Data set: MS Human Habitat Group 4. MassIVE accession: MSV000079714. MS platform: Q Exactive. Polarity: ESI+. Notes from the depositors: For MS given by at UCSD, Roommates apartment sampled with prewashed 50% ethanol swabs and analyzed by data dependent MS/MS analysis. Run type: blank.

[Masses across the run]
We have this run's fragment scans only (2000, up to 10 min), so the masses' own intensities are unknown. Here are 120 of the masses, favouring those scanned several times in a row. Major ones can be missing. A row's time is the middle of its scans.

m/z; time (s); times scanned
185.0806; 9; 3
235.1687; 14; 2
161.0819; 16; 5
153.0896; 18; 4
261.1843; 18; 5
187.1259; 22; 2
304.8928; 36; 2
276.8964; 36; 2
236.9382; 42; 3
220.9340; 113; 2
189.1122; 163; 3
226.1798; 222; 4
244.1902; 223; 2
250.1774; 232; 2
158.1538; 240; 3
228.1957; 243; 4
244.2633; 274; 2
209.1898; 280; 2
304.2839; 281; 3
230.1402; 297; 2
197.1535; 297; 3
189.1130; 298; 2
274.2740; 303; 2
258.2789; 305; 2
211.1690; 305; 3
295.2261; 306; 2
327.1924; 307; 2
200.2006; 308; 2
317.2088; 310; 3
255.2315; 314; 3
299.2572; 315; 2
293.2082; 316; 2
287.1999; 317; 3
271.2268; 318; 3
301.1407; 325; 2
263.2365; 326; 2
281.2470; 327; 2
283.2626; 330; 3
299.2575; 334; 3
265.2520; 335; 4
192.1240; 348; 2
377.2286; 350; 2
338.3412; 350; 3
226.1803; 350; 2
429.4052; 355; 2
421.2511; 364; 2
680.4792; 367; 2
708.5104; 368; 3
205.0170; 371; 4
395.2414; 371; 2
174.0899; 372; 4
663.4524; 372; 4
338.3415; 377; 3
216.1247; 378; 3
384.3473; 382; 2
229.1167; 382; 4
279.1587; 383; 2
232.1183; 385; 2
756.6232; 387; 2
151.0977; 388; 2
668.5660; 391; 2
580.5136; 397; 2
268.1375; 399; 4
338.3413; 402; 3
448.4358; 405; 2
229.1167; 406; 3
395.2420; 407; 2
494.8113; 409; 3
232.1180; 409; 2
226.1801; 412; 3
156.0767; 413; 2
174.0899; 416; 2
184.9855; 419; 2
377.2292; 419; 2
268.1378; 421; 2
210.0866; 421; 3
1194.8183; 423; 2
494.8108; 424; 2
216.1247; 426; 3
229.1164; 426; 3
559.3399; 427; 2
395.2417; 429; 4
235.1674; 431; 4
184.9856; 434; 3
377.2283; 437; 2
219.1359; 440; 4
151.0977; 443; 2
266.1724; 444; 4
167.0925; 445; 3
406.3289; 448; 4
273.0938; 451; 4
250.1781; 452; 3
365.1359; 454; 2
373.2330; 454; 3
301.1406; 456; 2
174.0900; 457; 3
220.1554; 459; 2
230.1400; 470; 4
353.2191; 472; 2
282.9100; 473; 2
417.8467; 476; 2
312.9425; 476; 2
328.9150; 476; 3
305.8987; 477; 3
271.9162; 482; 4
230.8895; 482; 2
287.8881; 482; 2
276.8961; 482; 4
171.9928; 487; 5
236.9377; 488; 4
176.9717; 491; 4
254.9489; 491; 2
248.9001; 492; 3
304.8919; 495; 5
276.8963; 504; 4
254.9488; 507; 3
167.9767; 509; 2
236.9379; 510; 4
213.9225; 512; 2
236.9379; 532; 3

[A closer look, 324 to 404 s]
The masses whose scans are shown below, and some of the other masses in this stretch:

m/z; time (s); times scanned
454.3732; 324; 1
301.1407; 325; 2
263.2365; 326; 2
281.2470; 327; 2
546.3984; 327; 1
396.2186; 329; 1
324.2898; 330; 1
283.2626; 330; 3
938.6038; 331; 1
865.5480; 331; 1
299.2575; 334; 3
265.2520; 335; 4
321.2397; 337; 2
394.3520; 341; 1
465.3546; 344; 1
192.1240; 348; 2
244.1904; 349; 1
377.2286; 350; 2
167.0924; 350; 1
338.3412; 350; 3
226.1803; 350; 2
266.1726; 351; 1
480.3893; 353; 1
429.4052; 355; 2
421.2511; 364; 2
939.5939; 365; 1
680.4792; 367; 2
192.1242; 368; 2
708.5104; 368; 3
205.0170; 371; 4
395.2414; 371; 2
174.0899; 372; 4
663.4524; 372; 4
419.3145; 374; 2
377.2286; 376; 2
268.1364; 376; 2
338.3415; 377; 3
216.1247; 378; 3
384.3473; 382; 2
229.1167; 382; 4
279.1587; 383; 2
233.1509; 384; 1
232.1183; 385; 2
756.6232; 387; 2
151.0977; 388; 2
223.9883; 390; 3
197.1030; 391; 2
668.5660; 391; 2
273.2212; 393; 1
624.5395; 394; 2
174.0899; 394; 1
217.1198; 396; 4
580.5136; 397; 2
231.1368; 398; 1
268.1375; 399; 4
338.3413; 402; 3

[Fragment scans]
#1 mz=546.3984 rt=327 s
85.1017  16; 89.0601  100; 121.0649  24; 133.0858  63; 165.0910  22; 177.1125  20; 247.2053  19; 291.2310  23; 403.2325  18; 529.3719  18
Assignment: [M+NH4]+ of C29H52O8; a weak lead is CCCCCCCCCc1ccc(OCCOCCOCCOCCOCCOCCOCCO)cc1 or something close to it. Estimated probability 0.52.
Structure candidates for C29H52O8 [M+NH4]+, most likely first: CCCCCCCCCc1ccc(OCCOCCOCCOCCOCCOCCOCCO)cc1 22%; CCCCCCC(C)(C)c1ccc(OCCOCCOCCOCCOCCOCCOCCO)cc1 18%; not listed 60%
Peaks: m/z 165.0910 C10H13O2+; m/z 121.0649 C8H9O+; m/z 85.1017 C6H13+

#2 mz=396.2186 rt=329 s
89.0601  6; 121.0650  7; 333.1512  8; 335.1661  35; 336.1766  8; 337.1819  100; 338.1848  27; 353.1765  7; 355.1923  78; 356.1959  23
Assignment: By mass alone: 121.0650 C8H9O+, 89.0601 C4H9O2+.

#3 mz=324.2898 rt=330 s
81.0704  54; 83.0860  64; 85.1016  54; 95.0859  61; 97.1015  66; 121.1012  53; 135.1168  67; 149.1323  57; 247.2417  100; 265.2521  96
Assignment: Tentative composition C20H38NO2+. Estimated probability 0.89.
Peaks: m/z 149.1323 C11H17+; m/z 135.1168 C10H15+; m/z 121.1012 C9H13+; m/z 97.1015 C7H13+; m/z 95.0859 C7H11+; m/z 85.1016 C6H13+; m/z 83.0860 C6H11+; m/z 81.0704 C6H9+

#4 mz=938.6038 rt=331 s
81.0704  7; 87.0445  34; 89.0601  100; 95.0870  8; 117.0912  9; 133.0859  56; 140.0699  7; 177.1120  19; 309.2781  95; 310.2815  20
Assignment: By mass alone: 133.0859 C6H13O3+, 117.0912 C6H13O2+, 89.0601 C4H9O2+, 87.0445 C4H7O2+, 81.0704 C6H9+.

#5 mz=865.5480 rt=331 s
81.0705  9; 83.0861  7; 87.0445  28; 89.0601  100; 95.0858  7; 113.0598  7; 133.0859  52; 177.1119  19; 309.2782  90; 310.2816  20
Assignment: By mass alone: 133.0859 C6H13O3+, 113.0598 C6H9O2+, 95.0858 C7H11+, 89.0601 C4H9O2+, 87.0445 C4H7O2+, 83.0861 C6H11+, 81.0705 C6H9+.

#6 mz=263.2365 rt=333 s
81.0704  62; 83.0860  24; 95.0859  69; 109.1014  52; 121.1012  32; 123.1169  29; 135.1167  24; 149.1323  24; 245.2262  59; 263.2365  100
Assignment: C18H31O+; most likely C18H32O2 as [M+H-H2O]+. No structure assigned. Estimated probability 0.82.
Peaks: m/z 263.2365 precursor; m/z 245.2262 C18H29+ (H2O lost); m/z 149.1323 C11H17+; m/z 135.1167 C10H15+; m/z 123.1169 C9H15+; m/z 121.1012 C9H13+; m/z 109.1014 C8H13+; m/z 95.0859 C7H11+; m/z 83.0860 C6H11+; m/z 81.0704 C6H9+

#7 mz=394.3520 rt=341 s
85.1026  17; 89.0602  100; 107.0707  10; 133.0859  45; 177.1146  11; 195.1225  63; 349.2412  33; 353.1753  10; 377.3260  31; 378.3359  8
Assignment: [M+NH4]+ of C21H44O5; a weak lead is 2-[2-[2-(2-tridecoxyethoxy)ethoxy]ethoxy]ethanol, CCCCCCCCCCCCCOCCOCCOCCOCCO or something close to it. This scan alone may not settle the call. Estimated probability 0.58.
Peaks: m/z 195.1225 C8H19O5+; m/z 107.0707 C4H11O3+

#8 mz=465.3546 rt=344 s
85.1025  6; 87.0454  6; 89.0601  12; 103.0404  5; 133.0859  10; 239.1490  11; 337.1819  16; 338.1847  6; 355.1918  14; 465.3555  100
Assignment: By mass alone: 133.0859 C6H13O3+, 89.0601 C4H9O2+.

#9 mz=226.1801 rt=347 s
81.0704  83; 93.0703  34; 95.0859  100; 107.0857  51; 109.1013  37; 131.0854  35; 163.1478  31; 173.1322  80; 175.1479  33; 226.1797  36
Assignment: Ion formula C13H24NO2+; adduct and structure open. Estimated probability 1.00.
Peaks: m/z 226.1797 precursor; m/z 173.1322 C13H17+ (2 H2O + NH3 lost); m/z 163.1478 C12H19+ (CH5NO2 lost); m/z 131.0854 C10H11+; m/z 109.1013 C8H13+; m/z 107.0857 C8H11+; m/z 95.0859 C7H11+; m/z 93.0703 C7H9+; m/z 81.0704 C6H9+

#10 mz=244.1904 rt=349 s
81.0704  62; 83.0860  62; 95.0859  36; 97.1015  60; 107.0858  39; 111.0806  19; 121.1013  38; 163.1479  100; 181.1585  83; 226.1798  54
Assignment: Ion formula C13H26NO3+; adduct and structure open. Estimated probability 1.00.
Peaks: m/z 181.1585 C12H21O+ (CH5NO2 lost); m/z 163.1479 C12H19+; m/z 121.1013 C9H13+; m/z 111.0806 C7H11O+; m/z 107.0858 C8H11+; m/z 97.1015 C7H13+; m/z 95.0859 C7H11+; m/z 83.0860 C6H11+; m/z 81.0704 C6H9+

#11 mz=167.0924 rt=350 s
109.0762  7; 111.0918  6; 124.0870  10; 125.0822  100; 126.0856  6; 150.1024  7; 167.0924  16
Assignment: Ion formula C7H11N4O+; adduct and structure open. Estimated probability 0.98.
Peaks: m/z 167.0924 precursor; m/z 125.0822 C5H9N4+ (C2H2O lost); m/z 124.0870 C6H10N3+ (HNCO lost); m/z 111.0918 C6H11N2+ (CN2O lost); m/z 109.0762 C6H9N2+ (CH2N2O lost)

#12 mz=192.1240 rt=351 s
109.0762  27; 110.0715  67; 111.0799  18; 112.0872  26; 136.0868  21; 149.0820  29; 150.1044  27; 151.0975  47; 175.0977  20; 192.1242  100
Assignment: Ion formula C9H14N5+; adduct and structure open. Estimated probability 0.96.
Peaks: m/z 192.1242 precursor; m/z 175.0977 C9H11N4+ (NH3 lost); m/z 151.0975 C7H11N4+ (C2H3N lost); m/z 149.0820 C7H9N4+ (C2H5N lost); m/z 136.0868 C7H10N3+ (C2H4N2 lost); m/z 112.0872 C5H10N3+ (C4H4N2 lost); m/z 110.0715 C5H8N3+ (C4H6N2 lost); m/z 109.0762 C6H9N2+ (C3H5N3 lost)

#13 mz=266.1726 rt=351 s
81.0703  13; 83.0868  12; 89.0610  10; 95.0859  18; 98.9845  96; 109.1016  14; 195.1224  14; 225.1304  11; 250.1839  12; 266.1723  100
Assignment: Ion formula C13H25NNaO3+; adduct and structure open. Another ion of the same compound would help confirm this. Estimated probability 0.91.
Peaks: m/z 266.1723 precursor; m/z 109.1016 C8H13+; m/z 95.0859 C7H11+; m/z 81.0703 C6H9+

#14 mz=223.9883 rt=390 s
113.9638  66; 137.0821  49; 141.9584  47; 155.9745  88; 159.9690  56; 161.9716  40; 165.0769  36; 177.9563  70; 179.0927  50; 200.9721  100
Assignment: Reads as inorganic or metal-containing ion. This scan alone may not settle the call. Estimated probability 0.78.

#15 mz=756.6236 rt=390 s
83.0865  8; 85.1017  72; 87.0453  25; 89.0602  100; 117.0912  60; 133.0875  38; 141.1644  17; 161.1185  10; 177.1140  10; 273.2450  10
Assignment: By mass alone: 141.1644 C10H21+, 117.0912 C6H13O2+, 89.0602 C4H9O2+, 85.1017 C6H13+.

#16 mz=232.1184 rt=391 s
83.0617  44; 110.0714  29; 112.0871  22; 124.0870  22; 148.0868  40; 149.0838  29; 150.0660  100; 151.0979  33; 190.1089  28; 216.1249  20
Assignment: Tentative composition C11H14N5O+. Another ion of the same compound would help confirm this. Estimated probability 0.82.
Peaks: m/z 190.1089 C9H12N5+ (C2H2O lost); m/z 151.0979 C7H11N4+ (C4H3NO lost); m/z 150.0660 C7H8N3O+ (C4H6N2 lost); m/z 149.0838 C9H11NO+•; m/z 148.0868 C8H10N3+ (C3H4N2O lost); m/z 124.0870 C6H10N3+; m/z 112.0871 C5H10N3+; m/z 110.0714 C5H8N3+

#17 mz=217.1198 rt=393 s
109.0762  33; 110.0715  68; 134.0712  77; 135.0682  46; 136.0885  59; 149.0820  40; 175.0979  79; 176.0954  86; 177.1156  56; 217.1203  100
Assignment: Tentative composition C10H13N6+. This spectrum alone may not be enough to confirm it.

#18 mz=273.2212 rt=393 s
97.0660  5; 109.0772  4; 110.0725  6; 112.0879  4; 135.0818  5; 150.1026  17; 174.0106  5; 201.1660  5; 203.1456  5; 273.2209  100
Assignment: Not annotated.

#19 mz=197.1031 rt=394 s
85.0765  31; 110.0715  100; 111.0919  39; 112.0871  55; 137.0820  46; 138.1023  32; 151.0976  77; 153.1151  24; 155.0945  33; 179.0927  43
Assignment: C8H13N4O2+; most likely C8H12N4O2 as [M+H]+. No structure assigned. Estimated probability 0.85.
Structure candidates for C8H12N4O2 [M+H]+, most likely first: 2-acetamido-3-(1H-imidazol-5-yl)propanamide, CC(=O)NC(Cc1cnc[nH]1)C(N)=O 9%; N-acetyl-2-amino-3-(1H-imidazol-5-yl)propanamide, CC(=O)NC(=O)C(N)Cc1cnc[nH]1 6%; CC(=N)NC(Cc1cnc[nH]1)C(=O)O (in silico) 3%; not listed 82%
Peaks: m/z 179.0927 C8H11N4O+ (H2O lost); m/z 151.0976 C7H11N4+ (CH2O2 lost); m/z 138.1023 C7H12N3+ (CHNO2 lost); m/z 137.0820 C6H9N4+ (C2H4O2 lost); m/z 112.0871 C5H10N3+ (C3H3NO2 lost); m/z 111.0919 C6H11N2+ (C2H2N2O2 lost); m/z 110.0715 C5H8N3+ (C3H5NO2 lost); m/z 85.0765 C4H9N2+

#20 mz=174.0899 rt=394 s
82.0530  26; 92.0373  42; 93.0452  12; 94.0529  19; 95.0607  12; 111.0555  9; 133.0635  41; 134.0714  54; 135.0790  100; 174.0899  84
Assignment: By mass alone: 134.0714 C7H8N3+, 95.0607 C5H7N2+.

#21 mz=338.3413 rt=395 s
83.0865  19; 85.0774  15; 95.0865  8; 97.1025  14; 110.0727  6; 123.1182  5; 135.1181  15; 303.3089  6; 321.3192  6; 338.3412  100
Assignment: Tentatively the lipid FA 22:1 amide (C22H43NO, [M+H]+). Estimated probability 0.52.
Peaks: m/z 338.3412 precursor; m/z 135.1181 C10H15+; m/z 123.1182 C9H15+; m/z 95.0865 C7H11+; m/z 83.0865 C6H11+

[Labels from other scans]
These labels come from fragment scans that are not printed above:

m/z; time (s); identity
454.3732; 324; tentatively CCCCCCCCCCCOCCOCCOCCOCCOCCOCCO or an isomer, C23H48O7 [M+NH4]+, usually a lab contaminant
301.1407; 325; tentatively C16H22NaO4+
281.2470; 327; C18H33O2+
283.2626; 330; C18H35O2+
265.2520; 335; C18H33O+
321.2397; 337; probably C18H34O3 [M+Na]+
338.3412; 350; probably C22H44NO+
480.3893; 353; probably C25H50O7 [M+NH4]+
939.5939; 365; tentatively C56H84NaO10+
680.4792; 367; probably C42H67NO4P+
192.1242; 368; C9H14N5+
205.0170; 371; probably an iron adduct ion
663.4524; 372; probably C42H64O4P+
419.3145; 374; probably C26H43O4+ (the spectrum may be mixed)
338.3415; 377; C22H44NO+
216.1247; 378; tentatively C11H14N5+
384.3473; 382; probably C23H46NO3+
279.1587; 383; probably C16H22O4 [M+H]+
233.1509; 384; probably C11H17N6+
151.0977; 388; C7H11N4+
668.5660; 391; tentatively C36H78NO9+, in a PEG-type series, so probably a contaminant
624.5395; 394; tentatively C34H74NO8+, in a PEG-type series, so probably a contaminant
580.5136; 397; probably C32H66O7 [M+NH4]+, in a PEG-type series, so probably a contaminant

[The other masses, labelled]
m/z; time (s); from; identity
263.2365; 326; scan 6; probably C18H32O2 [M+H-H2O]+
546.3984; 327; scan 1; tentatively CCCCCCCCCc1ccc(OCCOCCOCCOCCOCCOCCOCCO)cc1 or an isomer, C29H52O8 [M+NH4]+, usually a lab contaminant
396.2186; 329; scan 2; unassigned
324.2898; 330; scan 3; tentatively C20H38NO2+
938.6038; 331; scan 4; unassigned
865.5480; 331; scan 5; unassigned
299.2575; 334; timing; probably [M+H]+ of the molecule that gives 321.2397 (C18H34O3)
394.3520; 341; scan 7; tentatively 2-[2-[2-(2-tridecoxyethoxy)ethoxy]ethoxy]ethanol or an isomer, C21H44O5 [M+NH4]+, usually a lab contaminant
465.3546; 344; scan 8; unassigned
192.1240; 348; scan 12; C9H14N5+
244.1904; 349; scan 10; C13H26NO3+
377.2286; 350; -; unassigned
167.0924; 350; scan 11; C7H11N4O+
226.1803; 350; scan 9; C13H24NO2+
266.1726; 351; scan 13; probably C13H25NNaO3+
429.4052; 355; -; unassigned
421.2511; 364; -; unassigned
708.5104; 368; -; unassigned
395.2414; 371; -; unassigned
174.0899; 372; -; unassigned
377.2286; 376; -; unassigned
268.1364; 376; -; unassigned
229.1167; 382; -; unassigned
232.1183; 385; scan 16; tentatively C11H14N5O+
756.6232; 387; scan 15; unassigned
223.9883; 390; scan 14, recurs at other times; probably an inorganic or metal-containing ion (perhaps background, or a peak's tail)
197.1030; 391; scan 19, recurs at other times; probably C8H12N4O2 [M+H]+ (perhaps background, or a peak's tail)
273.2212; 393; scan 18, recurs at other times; unassigned (perhaps background, or a peak's tail)
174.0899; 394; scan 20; unassigned
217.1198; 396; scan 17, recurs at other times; tentatively C10H13N6+ (perhaps background, or a peak's tail)
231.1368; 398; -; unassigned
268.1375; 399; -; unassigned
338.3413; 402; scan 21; tentatively FA 22:1 amide, C22H43NO [M+H]+, usually a lab contaminant

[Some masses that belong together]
- At 337 s, 2 masses probably come from one molecule, C18H34O3: 321.2397 [M+Na]+ and 299.2575 [M+H]+.